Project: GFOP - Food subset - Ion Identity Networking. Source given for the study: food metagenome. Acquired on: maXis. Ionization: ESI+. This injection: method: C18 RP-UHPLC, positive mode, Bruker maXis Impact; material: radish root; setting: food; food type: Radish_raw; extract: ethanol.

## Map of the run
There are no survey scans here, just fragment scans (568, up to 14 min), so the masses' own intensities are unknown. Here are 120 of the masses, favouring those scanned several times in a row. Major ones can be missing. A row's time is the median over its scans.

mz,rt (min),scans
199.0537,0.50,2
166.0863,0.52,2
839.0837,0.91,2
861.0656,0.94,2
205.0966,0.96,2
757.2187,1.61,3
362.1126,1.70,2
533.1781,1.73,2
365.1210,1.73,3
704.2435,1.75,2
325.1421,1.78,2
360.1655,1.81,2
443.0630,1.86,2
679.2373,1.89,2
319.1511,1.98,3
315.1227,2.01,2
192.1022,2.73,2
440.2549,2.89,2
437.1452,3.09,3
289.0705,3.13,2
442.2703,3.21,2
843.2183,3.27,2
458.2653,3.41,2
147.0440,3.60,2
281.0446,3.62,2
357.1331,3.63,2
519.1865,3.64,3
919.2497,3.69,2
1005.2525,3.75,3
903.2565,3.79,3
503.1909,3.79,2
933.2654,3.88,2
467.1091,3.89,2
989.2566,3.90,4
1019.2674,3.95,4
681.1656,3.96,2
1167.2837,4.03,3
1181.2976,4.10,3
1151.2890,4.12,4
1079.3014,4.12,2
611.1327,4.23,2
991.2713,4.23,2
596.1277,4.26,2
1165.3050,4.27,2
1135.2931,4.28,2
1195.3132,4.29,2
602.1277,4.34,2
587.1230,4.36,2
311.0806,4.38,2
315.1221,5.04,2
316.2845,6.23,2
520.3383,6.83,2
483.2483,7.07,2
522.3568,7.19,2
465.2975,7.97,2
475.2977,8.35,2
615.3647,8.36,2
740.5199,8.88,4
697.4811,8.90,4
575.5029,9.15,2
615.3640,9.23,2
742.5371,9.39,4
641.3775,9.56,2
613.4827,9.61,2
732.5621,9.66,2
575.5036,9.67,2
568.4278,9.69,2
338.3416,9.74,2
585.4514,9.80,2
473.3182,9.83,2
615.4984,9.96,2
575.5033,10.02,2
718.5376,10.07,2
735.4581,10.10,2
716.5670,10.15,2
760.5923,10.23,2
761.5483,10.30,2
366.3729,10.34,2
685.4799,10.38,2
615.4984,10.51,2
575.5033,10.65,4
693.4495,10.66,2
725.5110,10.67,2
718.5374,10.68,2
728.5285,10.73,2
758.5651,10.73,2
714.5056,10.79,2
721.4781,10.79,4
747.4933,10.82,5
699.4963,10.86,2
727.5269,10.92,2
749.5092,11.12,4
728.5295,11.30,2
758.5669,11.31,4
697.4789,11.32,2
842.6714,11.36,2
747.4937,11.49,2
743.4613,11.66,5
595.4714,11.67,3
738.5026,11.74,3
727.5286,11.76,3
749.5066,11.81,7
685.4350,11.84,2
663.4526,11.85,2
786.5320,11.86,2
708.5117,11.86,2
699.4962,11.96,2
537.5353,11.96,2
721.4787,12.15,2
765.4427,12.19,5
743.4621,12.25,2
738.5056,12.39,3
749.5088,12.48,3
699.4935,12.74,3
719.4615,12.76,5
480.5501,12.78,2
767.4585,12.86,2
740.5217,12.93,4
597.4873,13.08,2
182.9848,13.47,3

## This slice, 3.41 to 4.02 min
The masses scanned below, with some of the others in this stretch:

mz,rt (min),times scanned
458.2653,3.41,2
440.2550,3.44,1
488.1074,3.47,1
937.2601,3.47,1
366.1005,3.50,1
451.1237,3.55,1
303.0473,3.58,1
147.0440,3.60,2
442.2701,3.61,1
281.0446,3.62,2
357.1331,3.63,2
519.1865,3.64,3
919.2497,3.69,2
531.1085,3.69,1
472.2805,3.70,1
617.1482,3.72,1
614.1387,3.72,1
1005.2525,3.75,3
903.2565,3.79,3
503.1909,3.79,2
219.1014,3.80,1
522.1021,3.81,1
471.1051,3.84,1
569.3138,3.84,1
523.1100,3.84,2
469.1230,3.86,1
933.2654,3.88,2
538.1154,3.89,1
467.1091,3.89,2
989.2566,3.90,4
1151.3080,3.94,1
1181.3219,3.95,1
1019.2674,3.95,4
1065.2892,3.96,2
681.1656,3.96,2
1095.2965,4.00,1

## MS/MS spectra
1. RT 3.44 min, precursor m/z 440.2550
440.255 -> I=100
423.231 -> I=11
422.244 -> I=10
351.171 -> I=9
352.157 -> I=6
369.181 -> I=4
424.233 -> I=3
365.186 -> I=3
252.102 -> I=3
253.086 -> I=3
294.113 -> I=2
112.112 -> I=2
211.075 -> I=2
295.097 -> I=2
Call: Likely formula C25H33N3O4 ([M+H]+, ion C25H34N3O4+).
Peak assignments: m/z 112.112 C7H14N+; m/z 211.075 C14H11O2+; m/z 252.102 C16H14NO2+; m/z 253.086 C16H13O3+; m/z 294.113 C18H16NO3+; m/z 295.097 C18H15O4+; m/z 351.171 C21H23N2O3+ (loss of C4H11NO); m/z 365.186 C22H25N2O3+ (loss of C3H9NO); m/z 369.181 C21H25N2O4+ (loss of C4H9N); m/z 422.244 C25H32N3O3+ (loss of H2O); m/z 440.255 precursor
Structure candidates for C25H33N3O4 [M+H]+, most likely first: 0.12 O=C1CCC2(C=CC(=O)NCCCCNCCCNC(=O)C=Cc3ccc(O)c2c3)CC1; 0.11 O=C1CCC23C=CC(=O)NCCCCNCCCNC(=O)CCc4ccc(c2c4)OC3C1 (in silico); 0.03 O=C1C=Cc2ccc3c(c2)C2(C=CC(=O)NCCCNCCCCN1)CCC(O)CC2O3 (in silico); 0.74 something else

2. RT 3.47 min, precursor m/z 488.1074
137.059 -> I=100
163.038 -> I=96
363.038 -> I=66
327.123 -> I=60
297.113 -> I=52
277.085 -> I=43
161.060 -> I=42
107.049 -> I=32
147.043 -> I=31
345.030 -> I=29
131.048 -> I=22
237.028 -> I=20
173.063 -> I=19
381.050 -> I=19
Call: Small ions: 107.049 C7H7O+.

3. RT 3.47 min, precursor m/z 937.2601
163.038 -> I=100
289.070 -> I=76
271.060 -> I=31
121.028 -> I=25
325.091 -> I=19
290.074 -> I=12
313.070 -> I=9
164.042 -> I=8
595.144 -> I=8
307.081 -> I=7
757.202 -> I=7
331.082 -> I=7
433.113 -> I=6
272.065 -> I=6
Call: Tentatively O=C(C=Cc1ccc(O)c(O)c1)OCC1OC(OC2C(OC3=Cc4c(cc(O)cc4OC4OC(CO)C(O)C(O)C4O)OC3c3ccc(O)c(O)c3)OC(CO)C(O)C2O)C(O)C(O)C1O or a related isomer (C42H48O24, [M+H]+).
Peak assignments: m/z 121.028 C7H5O2+; m/z 163.038 C9H7O3+; m/z 271.060 C15H11O5+; m/z 289.070 C15H13O6+; m/z 307.081 C15H15O7+; m/z 313.070 C17H13O6+; m/z 325.091 C15H17O8+; m/z 331.082 C17H15O7+; m/z 433.113 C21H21O10+; m/z 595.144 C30H27O13+; m/z 757.202 C29H41O23+

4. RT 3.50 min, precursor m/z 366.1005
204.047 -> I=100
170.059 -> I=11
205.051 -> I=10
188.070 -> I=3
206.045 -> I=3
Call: Best ion formula, uncertain: C17H20NO6S+. Another ion of the same compound would help confirm this.
Peak assignments: m/z 204.047 C11H10NOS+

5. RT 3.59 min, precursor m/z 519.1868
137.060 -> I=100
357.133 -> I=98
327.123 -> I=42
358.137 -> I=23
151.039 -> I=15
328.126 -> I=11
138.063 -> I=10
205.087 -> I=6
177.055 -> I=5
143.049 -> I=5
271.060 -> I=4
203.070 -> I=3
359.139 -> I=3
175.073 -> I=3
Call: The ion is C26H31O11+.
Peak assignments: m/z 137.060 C8H9O2+; m/z 143.049 C10H7O+; m/z 151.039 C8H7O3+; m/z 177.055 C10H9O3+; m/z 205.087 C12H13O3+; m/z 327.123 C19H19O5+; m/z 357.133 C20H21O6+
Structure candidates for C26H32O12 [M+H-H2O]+, most likely first: 0.07 1-Hydroxypinoresinol 1-O-glucoside, COc1cc(C2OCC3(OC4OC(CO)C(O)C(O)C4O)C(c4ccc(O)c(OC)c4)OCC23)ccc1O; 0.06 8-Hydroxypinoresinol 4'-glucoside, COc1cc(C2OCC3C(c4ccc(OC5OC(CO)C(O)C(O)C5O)c(OC)c4)OCC23O)ccc1O; 0.87 something else

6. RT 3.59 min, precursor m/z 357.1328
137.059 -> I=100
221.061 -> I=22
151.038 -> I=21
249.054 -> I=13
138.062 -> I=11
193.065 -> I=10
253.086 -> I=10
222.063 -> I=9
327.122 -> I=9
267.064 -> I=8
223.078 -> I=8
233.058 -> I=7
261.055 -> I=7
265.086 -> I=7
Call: Likely formula C20H20O6 ([M+H]+, ion C20H21O6+).
Peak assignments: m/z 137.059 C8H9O2+; m/z 151.038 C8H7O3+; m/z 193.065 C14H9O+; m/z 253.086 C16H13O3+; m/z 261.055 C17H9O3+; m/z 265.086 C17H13O3+ (loss of C3H8O3); m/z 267.064 C16H11O4+ (loss of C4H10O2); m/z 327.122 C19H19O5+ (loss of CH2O)

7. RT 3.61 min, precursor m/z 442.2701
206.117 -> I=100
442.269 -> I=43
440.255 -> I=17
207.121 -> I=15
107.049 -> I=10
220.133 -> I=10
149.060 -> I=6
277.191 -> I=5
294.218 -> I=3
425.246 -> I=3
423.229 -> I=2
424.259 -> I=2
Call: Likely formula C25H35N3O4 ([M+H]+, ion C25H36N3O4+). Likely class: Phenols.
Peak assignments: m/z 107.049 C7H7O+; m/z 149.060 C9H9O2+; m/z 206.117 C12H16NO2+; m/z 220.133 C13H18NO2+; m/z 277.191 C16H25N2O2+; m/z 442.269 precursor
Structure candidates for C25H35N3O4 [M+H]+, most likely first: 0.11 NCCCCN(CCCNC(=O)CCc1ccc(O)cc1)C(=O)CCc1ccc(O)cc1 (in silico); 0.05 O=C(CCc1ccc(O)cc1)NCCCCNCCCNC(=O)CCc1ccc(O)cc1 (in silico); 0.84 something else

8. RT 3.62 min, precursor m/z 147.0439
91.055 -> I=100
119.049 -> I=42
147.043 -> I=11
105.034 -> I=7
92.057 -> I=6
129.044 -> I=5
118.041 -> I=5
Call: The ion is C9H7O2+. May be an in-source fragment.

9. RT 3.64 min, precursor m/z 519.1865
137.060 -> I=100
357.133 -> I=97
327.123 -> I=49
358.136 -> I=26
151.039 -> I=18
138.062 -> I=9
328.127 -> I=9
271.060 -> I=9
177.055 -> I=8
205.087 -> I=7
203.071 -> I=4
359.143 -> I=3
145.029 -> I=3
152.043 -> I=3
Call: The ion is C26H31O11+.
Peak assignments: m/z 137.060 C8H9O2+; m/z 151.039 C8H7O3+; m/z 177.055 C10H9O3+; m/z 203.071 C12H11O3+; m/z 205.087 C12H13O3+; m/z 271.060 C15H11O5+; m/z 327.123 C19H19O5+; m/z 357.133 C20H21O6+
Structure candidates for C26H32O12 [M+H-H2O]+, most likely first: 0.07 1-Hydroxypinoresinol 1-O-glucoside, COc1cc(C2OCC3(OC4OC(CO)C(O)C(O)C4O)C(c4ccc(O)c(OC)c4)OCC23)ccc1O; 0.06 8-Hydroxypinoresinol 4'-glucoside, COc1cc(C2OCC3C(c4ccc(OC5OC(CO)C(O)C(O)C5O)c(OC)c4)OCC23O)ccc1O; 0.87 something else

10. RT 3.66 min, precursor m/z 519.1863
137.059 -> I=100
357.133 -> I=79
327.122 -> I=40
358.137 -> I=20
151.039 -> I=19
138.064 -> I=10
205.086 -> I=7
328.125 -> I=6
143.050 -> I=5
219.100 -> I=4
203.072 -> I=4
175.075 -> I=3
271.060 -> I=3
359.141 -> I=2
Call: The ion is C26H31O11+.
Peak assignments: m/z 137.059 C8H9O2+; m/z 143.050 C10H7O+; m/z 151.039 C8H7O3+; m/z 205.086 C12H13O3+; m/z 219.100 C13H15O3+; m/z 327.122 C19H19O5+; m/z 357.133 C20H21O6+
Structure candidates for C26H32O12 [M+H-H2O]+, most likely first: 0.07 1-Hydroxypinoresinol 1-O-glucoside, COc1cc(C2OCC3(OC4OC(CO)C(O)C(O)C4O)C(c4ccc(O)c(OC)c4)OCC23)ccc1O; 0.06 8-Hydroxypinoresinol 4'-glucoside, COc1cc(C2OCC3C(c4ccc(OC5OC(CO)C(O)C(O)C5O)c(OC)c4)OCC23O)ccc1O; 0.87 something else

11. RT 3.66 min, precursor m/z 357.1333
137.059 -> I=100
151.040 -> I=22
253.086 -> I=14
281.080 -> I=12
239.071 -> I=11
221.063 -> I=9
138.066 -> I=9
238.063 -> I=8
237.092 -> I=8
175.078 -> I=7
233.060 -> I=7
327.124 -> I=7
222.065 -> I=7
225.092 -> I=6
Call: Likely formula C20H20O6 ([M+H]+, ion C20H21O6+).
Peak assignments: m/z 137.059 C8H9O2+; m/z 239.071 C15H11O3+; m/z 253.086 C16H13O3+; m/z 281.080 C17H13O4+ (loss of C3H8O2); m/z 327.124 C19H19O5+ (loss of CH2O)

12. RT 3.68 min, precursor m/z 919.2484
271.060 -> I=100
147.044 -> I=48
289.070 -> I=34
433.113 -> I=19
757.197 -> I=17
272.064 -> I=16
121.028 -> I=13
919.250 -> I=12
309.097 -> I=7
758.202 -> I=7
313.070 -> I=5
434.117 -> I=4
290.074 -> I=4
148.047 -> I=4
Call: Likely formula C42H47O23 ([M]+, ion C42H47O23+).
Peak assignments: m/z 121.028 C7H5O2+; m/z 147.044 C9H7O2+; m/z 271.060 C15H11O5+; m/z 289.070 C15H13O6+; m/z 309.097 C15H17O7+; m/z 313.070 C17H13O6+; m/z 433.113 C21H21O10+; m/z 757.197 C36H37O18+; m/z 919.250 precursor
Structure candidates for C42H46O23 [M+H]+, most likely first: 0.06 O=C(C=Cc1ccc(O)c(O)c1)OCC1OC(Oc2cc3c(OC4OC(CO)C(O)C(O)C4O)cc(=O)cc-3oc2-c2ccc(O)cc2)C(OC2OC(CO)C(O)C(O)C2O)C(O)C1O; 0.04 O=C(C=Cc1ccc(O)c(O)c1)OCC1OC(OC2C(Oc3cc4c(OC5OC(CO)C(O)C(O)C5O)cc(=O)cc-4oc3-c3ccc(O)cc3)OC(CO)C(O)C2O)C(O)C(O)C1O; 0.90 something else

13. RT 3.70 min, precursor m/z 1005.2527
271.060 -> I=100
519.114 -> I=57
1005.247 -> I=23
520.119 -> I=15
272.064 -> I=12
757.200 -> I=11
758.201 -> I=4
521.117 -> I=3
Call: Best ion formula, uncertain: C45H49O26+.
Peak assignments: m/z 271.060 C15H11O5+; m/z 1005.247 precursor

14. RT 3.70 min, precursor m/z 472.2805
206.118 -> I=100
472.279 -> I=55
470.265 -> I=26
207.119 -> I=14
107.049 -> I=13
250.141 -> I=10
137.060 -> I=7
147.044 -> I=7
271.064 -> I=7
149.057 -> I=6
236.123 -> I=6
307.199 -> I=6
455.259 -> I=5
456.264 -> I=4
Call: Likely formula C26H37N3O5 ([M+H]+, ion C26H38N3O5+). Likely class: Phenols.
Peak assignments: m/z 107.049 C7H7O+; m/z 137.060 C8H9O2+; m/z 147.044 C9H7O2+; m/z 206.118 C12H16NO2+; m/z 236.123 C8H18N3O5+; m/z 472.279 precursor
Structure candidates for C26H37N3O5 [M+H]+, most likely first: 0.18 COc1cc(CCC(=O)NCCCCNCCCNC(=O)CCc2ccc(O)cc2)ccc1O (in silico); 0.82 something else

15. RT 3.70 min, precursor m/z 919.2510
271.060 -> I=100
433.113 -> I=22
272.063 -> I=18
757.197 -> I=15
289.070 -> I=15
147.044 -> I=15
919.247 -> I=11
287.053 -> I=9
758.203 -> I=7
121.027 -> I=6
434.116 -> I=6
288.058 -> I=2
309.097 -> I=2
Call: Likely formula C42H47O23 ([M]+, ion C42H47O23+).
Peak assignments: m/z 147.044 C9H7O2+; m/z 271.060 C15H11O5+; m/z 287.053 C15H11O6+; m/z 289.070 C15H13O6+; m/z 433.113 C21H21O10+; m/z 757.197 C36H37O18+; m/z 919.247 precursor
Structure candidates for C42H46O23 [M+H]+, most likely first: 0.06 O=C(C=Cc1ccc(O)c(O)c1)OCC1OC(Oc2cc3c(OC4OC(CO)C(O)C(O)C4O)cc(=O)cc-3oc2-c2ccc(O)cc2)C(OC2OC(CO)C(O)C(O)C2O)C(O)C1O; 0.04 O=C(C=Cc1ccc(O)c(O)c1)OCC1OC(OC2C(Oc3cc4c(OC5OC(CO)C(O)C(O)C5O)cc(=O)cc-4oc3-c3ccc(O)cc3)OC(CO)C(O)C2O)C(O)C(O)C1O; 0.90 something else

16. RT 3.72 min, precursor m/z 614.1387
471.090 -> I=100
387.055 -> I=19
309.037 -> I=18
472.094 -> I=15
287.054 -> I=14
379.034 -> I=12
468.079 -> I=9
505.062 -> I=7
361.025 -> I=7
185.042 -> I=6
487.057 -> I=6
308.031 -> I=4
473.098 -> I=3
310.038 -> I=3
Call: Best ion formula, uncertain: C28H21F5N7O2S+.
Peak assignments: m/z 487.057 C21H11F4N6O2S+
Structure candidates for C28H20F5N7O2S [M+H]+, most likely first: 0.32 Nc1ncnc2ccc(-c3ccc(CNc4ncc(NC(=O)C(F)(F)F)cc4C(=O)NCc4ccc(F)c(F)c4)s3)cc12; 0.68 something else

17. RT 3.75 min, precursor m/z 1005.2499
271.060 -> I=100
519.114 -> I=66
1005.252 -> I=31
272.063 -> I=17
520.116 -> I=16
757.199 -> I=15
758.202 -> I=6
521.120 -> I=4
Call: Best ion formula, uncertain: C45H49O26+.
Peak assignments: m/z 271.060 C15H11O5+; m/z 519.114 C24H23O13+; m/z 1005.252 precursor

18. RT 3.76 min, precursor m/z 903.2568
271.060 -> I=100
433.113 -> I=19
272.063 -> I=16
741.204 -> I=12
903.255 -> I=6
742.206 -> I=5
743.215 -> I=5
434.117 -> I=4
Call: Likely formula C42H47O22 ([M]+, ion C42H47O22+). Likely class: Flavonoids.
Peak assignments: m/z 271.060 C15H11O5+; m/z 433.113 C21H21O10+; m/z 741.204 C36H37O17+; m/z 743.215 C36H39O17+; m/z 903.255 precursor
Structure candidates, most likely first: 0.05 O=C(C=Cc1ccc(O)cc1)OCC1OC(Oc2cc3c(OC4OC(CO)C(O)C(O)C4O)cc(=O)cc-3oc2-c2ccc(O)cc2)C(OC2OC(CO)C(O)C(O)C2O)C(O)C1O as [M+H]+; 0.05 O=C(C=Cc1ccc(O)cc1)OCC1OC(OC2C(Oc3cc4c(OC5OC(CO)C(O)C(O)C5O)cc(O)cc4[o+]c3-c3ccc(O)cc3)OC(CO)C(O)C2O)C(O)C(O)C1O as [M]+; 0.90 something else

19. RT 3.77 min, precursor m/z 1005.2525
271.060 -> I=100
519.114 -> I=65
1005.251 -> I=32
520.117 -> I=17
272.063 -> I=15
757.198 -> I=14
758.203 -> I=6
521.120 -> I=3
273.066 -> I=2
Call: Best ion formula, uncertain: C45H49O26+.
Peak assignments: m/z 271.060 C15H11O5+; m/z 757.198 C36H37O18+; m/z 1005.251 precursor

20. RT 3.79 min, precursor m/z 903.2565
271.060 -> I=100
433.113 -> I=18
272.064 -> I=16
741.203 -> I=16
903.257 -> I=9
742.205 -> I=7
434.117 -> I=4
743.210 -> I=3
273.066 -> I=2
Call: Likely formula C42H47O22 ([M]+, ion C42H47O22+). Likely class: Flavonoids.
Peak assignments: m/z 271.060 C15H11O5+; m/z 433.113 C21H21O10+; m/z 741.203 C36H37O17+; m/z 903.257 precursor
Structure candidates, most likely first: 0.05 O=C(C=Cc1ccc(O)cc1)OCC1OC(Oc2cc3c(OC4OC(CO)C(O)C(O)C4O)cc(=O)cc-3oc2-c2ccc(O)cc2)C(OC2OC(CO)C(O)C(O)C2O)C(O)C1O as [M+H]+; 0.05 O=C(C=Cc1ccc(O)cc1)OCC1OC(OC2C(Oc3cc4c(OC5OC(CO)C(O)C(O)C5O)cc(O)cc4[o+]c3-c3ccc(O)cc3)OC(CO)C(O)C2O)C(O)C(O)C1O as [M]+; 0.90 something else

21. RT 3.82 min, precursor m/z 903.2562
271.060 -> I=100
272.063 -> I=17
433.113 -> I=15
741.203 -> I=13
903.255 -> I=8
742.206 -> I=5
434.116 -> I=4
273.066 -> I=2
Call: Likely formula C42H47O22 ([M]+, ion C42H47O22+).
Peak assignments: m/z 271.060 C15H11O5+; m/z 433.113 C21H21O10+; m/z 741.203 C36H37O17+; m/z 903.255 precursor
Structure candidates, most likely first: 0.05 O=C(C=Cc1ccc(O)cc1)OCC1OC(Oc2cc3c(OC4OC(CO)C(O)C(O)C4O)cc(=O)cc-3oc2-c2ccc(O)cc2)C(OC2OC(CO)C(O)C(O)C2O)C(O)C1O as [M+H]+; 0.05 O=C(C=Cc1ccc(O)cc1)OCC1OC(OC2C(Oc3cc4c(OC5OC(CO)C(O)C(O)C5O)cc(O)cc4[o+]c3-c3ccc(O)cc3)OC(CO)C(O)C2O)C(O)C(O)C1O as [M]+; 0.90 something else

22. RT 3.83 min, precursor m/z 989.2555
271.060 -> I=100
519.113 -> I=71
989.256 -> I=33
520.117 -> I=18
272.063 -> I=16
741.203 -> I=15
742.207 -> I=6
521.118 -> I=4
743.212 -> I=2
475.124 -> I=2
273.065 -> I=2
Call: The ion is C45H49O25+.
Peak assignments: m/z 271.060 C15H11O5+; m/z 519.113 C24H23O13+; m/z 741.203 C36H37O17+; m/z 989.256 precursor
Structure candidates, most likely first: 0.29 O=C(O)CC(=O)OCC1OC(Oc2cc(=O)cc3oc(-c4ccc(O)cc4)c(OC4OC(COC(=O)C=Cc5ccc(O)cc5)C(O)C(O)C4OC4OC(CO)C(O)C(O)C4O)cc2-3)C(O)C(O)C1O as [M+H]+; 0.05 COc1cc(C=CC(=O)OCC2OC(Oc3cc4c(OC5OC(COC(=O)CC(=O)O)C(O)C(O)C5O)cc(=O)cc-4oc3-c3ccc(O)cc3)C(OC3OCC(O)C(O)C3O)C(O)C2O)ccc1O as [M+H]+; 0.04 O=C(O)CC(=O)OCC1OC(Oc2cc(O)cc3[o+]c(-c4ccc(O)cc4)c(OC4OC(CO)C(O)C(O)C4OC4OC(COC(=O)C=Cc5ccc(O)cc5)C(O)C(O)C4O)cc23)C(O)C(O)C1O as [M]+ (in silico); 0.62 something else

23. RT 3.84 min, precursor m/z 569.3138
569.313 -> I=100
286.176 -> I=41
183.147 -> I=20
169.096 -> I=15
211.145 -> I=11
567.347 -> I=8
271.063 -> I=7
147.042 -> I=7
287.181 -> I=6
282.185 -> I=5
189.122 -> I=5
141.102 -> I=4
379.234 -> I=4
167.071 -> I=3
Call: Best ion formula, uncertain: C24H50NaO13+. Another ion of the same compound would help confirm this.

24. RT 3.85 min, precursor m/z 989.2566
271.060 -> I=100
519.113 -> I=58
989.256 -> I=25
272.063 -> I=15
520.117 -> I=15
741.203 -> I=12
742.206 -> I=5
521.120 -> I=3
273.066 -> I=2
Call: The ion is C45H49O25+. Likely class: Flavonoids.
Peak assignments: m/z 271.060 C15H11O5+; m/z 519.113 C24H23O13+; m/z 741.203 C36H37O17+; m/z 989.256 precursor
Structure candidates, most likely first: 0.29 O=C(O)CC(=O)OCC1OC(Oc2cc(=O)cc3oc(-c4ccc(O)cc4)c(OC4OC(COC(=O)C=Cc5ccc(O)cc5)C(O)C(O)C4OC4OC(CO)C(O)C(O)C4O)cc2-3)C(O)C(O)C1O as [M+H]+; 0.05 COc1cc(C=CC(=O)OCC2OC(Oc3cc4c(OC5OC(COC(=O)CC(=O)O)C(O)C(O)C5O)cc(=O)cc-4oc3-c3ccc(O)cc3)C(OC3OCC(O)C(O)C3O)C(O)C2O)ccc1O as [M+H]+; 0.04 O=C(O)CC(=O)OCC1OC(Oc2cc(O)cc3[o+]c(-c4ccc(O)cc4)c(OC4OC(CO)C(O)C(O)C4OC4OC(COC(=O)C=Cc5ccc(O)cc5)C(O)C(O)C4O)cc23)C(O)C(O)C1O as [M]+ (in silico); 0.62 something else

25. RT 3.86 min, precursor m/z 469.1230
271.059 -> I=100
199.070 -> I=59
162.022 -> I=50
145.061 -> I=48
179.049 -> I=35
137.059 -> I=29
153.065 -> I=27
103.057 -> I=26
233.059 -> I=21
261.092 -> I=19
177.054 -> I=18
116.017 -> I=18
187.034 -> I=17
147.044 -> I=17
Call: Small ions: 145.061 C5H9N2O3+.

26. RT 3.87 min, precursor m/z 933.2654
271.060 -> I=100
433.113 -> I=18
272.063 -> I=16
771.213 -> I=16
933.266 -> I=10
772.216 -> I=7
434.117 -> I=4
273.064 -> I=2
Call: Likely formula C43H49O23 ([M]+, ion C43H49O23+).
Peak assignments: m/z 271.060 C15H11O5+; m/z 433.113 C21H21O10+; m/z 771.213 C37H39O18+; m/z 933.266 precursor
Structure candidates, most likely first: 0.07 COc1cc(C=CC(O)=[O+]CC2OC(OC3=Cc4c(cc(O)cc4OC4OC(CO)C(O)C(O)C4O)OC3=C3C=CC(=O)C=C3)C(OC3OC(CO)C(O)C(O)C3O)C(O)C2O)ccc1O as [M]+; 0.04 COc1cc(C=CC(=O)OCC2OC(OC3C(Oc4cc5c(OC6OC(CO)C(O)C(O)C6O)cc(=O)cc-5oc4-c4ccc(O)cc4)OC(CO)C(O)C3O)C(O)C(O)C2O)ccc1O as [M+H]+; 0.89 something else

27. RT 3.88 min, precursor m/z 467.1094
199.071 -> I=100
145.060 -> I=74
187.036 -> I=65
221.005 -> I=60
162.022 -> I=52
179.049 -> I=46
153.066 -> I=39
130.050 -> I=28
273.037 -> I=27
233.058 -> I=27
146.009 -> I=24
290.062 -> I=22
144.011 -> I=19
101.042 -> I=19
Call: Small ions: 153.066 C7H9N2O2+, 145.060 C5H9N2O3+, 130.050 C5H8NO3+. Ranked ion formulas (unconfirmed): C24H23N2O4S2+ 0.17.

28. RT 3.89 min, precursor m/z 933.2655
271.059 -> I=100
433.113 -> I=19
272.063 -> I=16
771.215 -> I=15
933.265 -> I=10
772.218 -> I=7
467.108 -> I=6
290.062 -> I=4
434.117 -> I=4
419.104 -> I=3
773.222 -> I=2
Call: Likely formula C43H49O23 ([M]+, ion C43H49O23+). Likely class: Flavonoids.
Peak assignments: m/z 271.059 C15H11O5+; m/z 433.113 C21H21O10+; m/z 771.215 C37H39O18+; m/z 933.265 precursor
Structure candidates, most likely first: 0.07 COc1cc(C=CC(O)=[O+]CC2OC(OC3=Cc4c(cc(O)cc4OC4OC(CO)C(O)C(O)C4O)OC3=C3C=CC(=O)C=C3)C(OC3OC(CO)C(O)C(O)C3O)C(O)C2O)ccc1O as [M]+; 0.04 COc1cc(C=CC(=O)OCC2OC(OC3C(Oc4cc5c(OC6OC(CO)C(O)C(O)C6O)cc(=O)cc-5oc4-c4ccc(O)cc4)OC(CO)C(O)C3O)C(O)C(O)C2O)ccc1O as [M+H]+; 0.89 something else

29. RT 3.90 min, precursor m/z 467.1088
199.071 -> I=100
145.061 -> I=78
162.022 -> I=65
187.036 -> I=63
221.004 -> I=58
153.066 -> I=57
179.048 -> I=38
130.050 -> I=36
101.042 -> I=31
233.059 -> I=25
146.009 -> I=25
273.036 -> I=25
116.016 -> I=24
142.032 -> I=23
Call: Small ions: 153.066 C7H9N2O2+, 145.061 C5H9N2O3+, 130.050 C5H8NO3+. Ranked ion formulas (unconfirmed): C24H23N2O4S2+ 0.16.

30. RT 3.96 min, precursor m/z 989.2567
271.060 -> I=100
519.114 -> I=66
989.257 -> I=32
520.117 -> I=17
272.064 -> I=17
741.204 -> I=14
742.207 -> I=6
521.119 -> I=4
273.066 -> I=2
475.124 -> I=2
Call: The ion is C45H49O25+. Likely class: Flavonoids.
Peak assignments: m/z 271.060 C15H11O5+; m/z 741.204 C36H37O17+; m/z 989.257 precursor
Structure candidates, most likely first: 0.29 O=C(O)CC(=O)OCC1OC(Oc2cc(=O)cc3oc(-c4ccc(O)cc4)c(OC4OC(COC(=O)C=Cc5ccc(O)cc5)C(O)C(O)C4OC4OC(CO)C(O)C(O)C4O)cc2-3)C(O)C(O)C1O as [M+H]+; 0.05 COc1cc(C=CC(=O)OCC2OC(Oc3cc4c(OC5OC(COC(=O)CC(=O)O)C(O)C(O)C5O)cc(=O)cc-4oc3-c3ccc(O)cc3)C(OC3OCC(O)C(O)C3O)C(O)C2O)ccc1O as [M+H]+; 0.04 O=C(O)CC(=O)OCC1OC(Oc2cc(O)cc3[o+]c(-c4ccc(O)cc4)c(OC4OC(CO)C(O)C(O)C4OC4OC(COC(=O)C=Cc5ccc(O)cc5)C(O)C(O)C4O)cc23)C(O)C(O)C1O as [M]+ (in silico); 0.62 something else

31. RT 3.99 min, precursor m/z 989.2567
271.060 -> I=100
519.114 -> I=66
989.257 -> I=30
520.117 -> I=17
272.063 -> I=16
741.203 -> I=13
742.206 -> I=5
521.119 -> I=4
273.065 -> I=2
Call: The ion is C45H49O25+. Likely class: Flavonoids.
Peak assignments: m/z 271.060 C15H11O5+; m/z 519.114 C24H23O13+; m/z 741.203 C36H37O17+; m/z 989.257 precursor
Structure candidates, most likely first: 0.29 O=C(O)CC(=O)OCC1OC(Oc2cc(=O)cc3oc(-c4ccc(O)cc4)c(OC4OC(COC(=O)C=Cc5ccc(O)cc5)C(O)C(O)C4OC4OC(CO)C(O)C(O)C4O)cc2-3)C(O)C(O)C1O as [M+H]+; 0.05 COc1cc(C=CC(=O)OCC2OC(Oc3cc4c(OC5OC(COC(=O)CC(=O)O)C(O)C(O)C5O)cc(=O)cc-4oc3-c3ccc(O)cc3)C(OC3OCC(O)C(O)C3O)C(O)C2O)ccc1O as [M+H]+; 0.04 O=C(O)CC(=O)OCC1OC(Oc2cc(O)cc3[o+]c(-c4ccc(O)cc4)c(OC4OC(CO)C(O)C(O)C4OC4OC(COC(=O)C=Cc5ccc(O)cc5)C(O)C(O)C4O)cc23)C(O)C(O)C1O as [M]+ (in silico); 0.62 something else

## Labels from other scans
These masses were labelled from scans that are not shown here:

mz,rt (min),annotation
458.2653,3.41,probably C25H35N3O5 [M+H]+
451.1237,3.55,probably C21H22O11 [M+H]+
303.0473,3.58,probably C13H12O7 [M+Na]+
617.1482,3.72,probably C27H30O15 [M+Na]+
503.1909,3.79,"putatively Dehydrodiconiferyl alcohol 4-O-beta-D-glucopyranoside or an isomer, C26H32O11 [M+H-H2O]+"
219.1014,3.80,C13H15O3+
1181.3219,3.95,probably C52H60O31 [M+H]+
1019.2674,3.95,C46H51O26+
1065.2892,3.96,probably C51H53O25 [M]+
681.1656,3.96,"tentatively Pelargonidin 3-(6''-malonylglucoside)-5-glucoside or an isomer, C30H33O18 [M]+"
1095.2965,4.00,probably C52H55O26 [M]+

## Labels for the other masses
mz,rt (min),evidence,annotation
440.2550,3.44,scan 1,probably C25H33N3O4 [M+H]+
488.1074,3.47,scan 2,unknown
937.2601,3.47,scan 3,"tentatively O=C(C=Cc1ccc(O)c(O)c1)OCC1OC(OC2C(OC3=Cc4c(cc(O)cc4OC4OC(CO)C(O)C(O)C4O)OC3c3ccc(O)c(O)c3)OC(CO)C(O)C2O)C(O)C(O)C1O or an isomer, C42H48O24 [M+H]+"
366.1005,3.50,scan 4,tentatively C17H20NO6S+
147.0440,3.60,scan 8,probably C9H7O2+
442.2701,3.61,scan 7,probably C25H35N3O4 [M+H]+
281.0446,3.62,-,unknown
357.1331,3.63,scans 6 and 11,probably C20H20O6 [M+H]+
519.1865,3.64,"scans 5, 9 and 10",C26H31O11+
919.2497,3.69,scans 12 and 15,probably C42H47O23 [M]+
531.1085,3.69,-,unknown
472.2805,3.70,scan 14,probably C26H37N3O5 [M+H]+
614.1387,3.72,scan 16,tentatively C28H21F5N7O2S+
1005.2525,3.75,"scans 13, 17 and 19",tentatively C45H49O26+
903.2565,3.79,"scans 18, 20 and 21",probably C42H47O22 [M]+
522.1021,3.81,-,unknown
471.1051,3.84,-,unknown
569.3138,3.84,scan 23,tentatively C24H50NaO13+
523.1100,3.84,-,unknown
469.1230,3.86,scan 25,unknown
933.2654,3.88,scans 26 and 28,probably C43H49O23 [M]+
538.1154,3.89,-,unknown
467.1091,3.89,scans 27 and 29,unknown
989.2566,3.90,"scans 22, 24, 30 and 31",C45H49O25+
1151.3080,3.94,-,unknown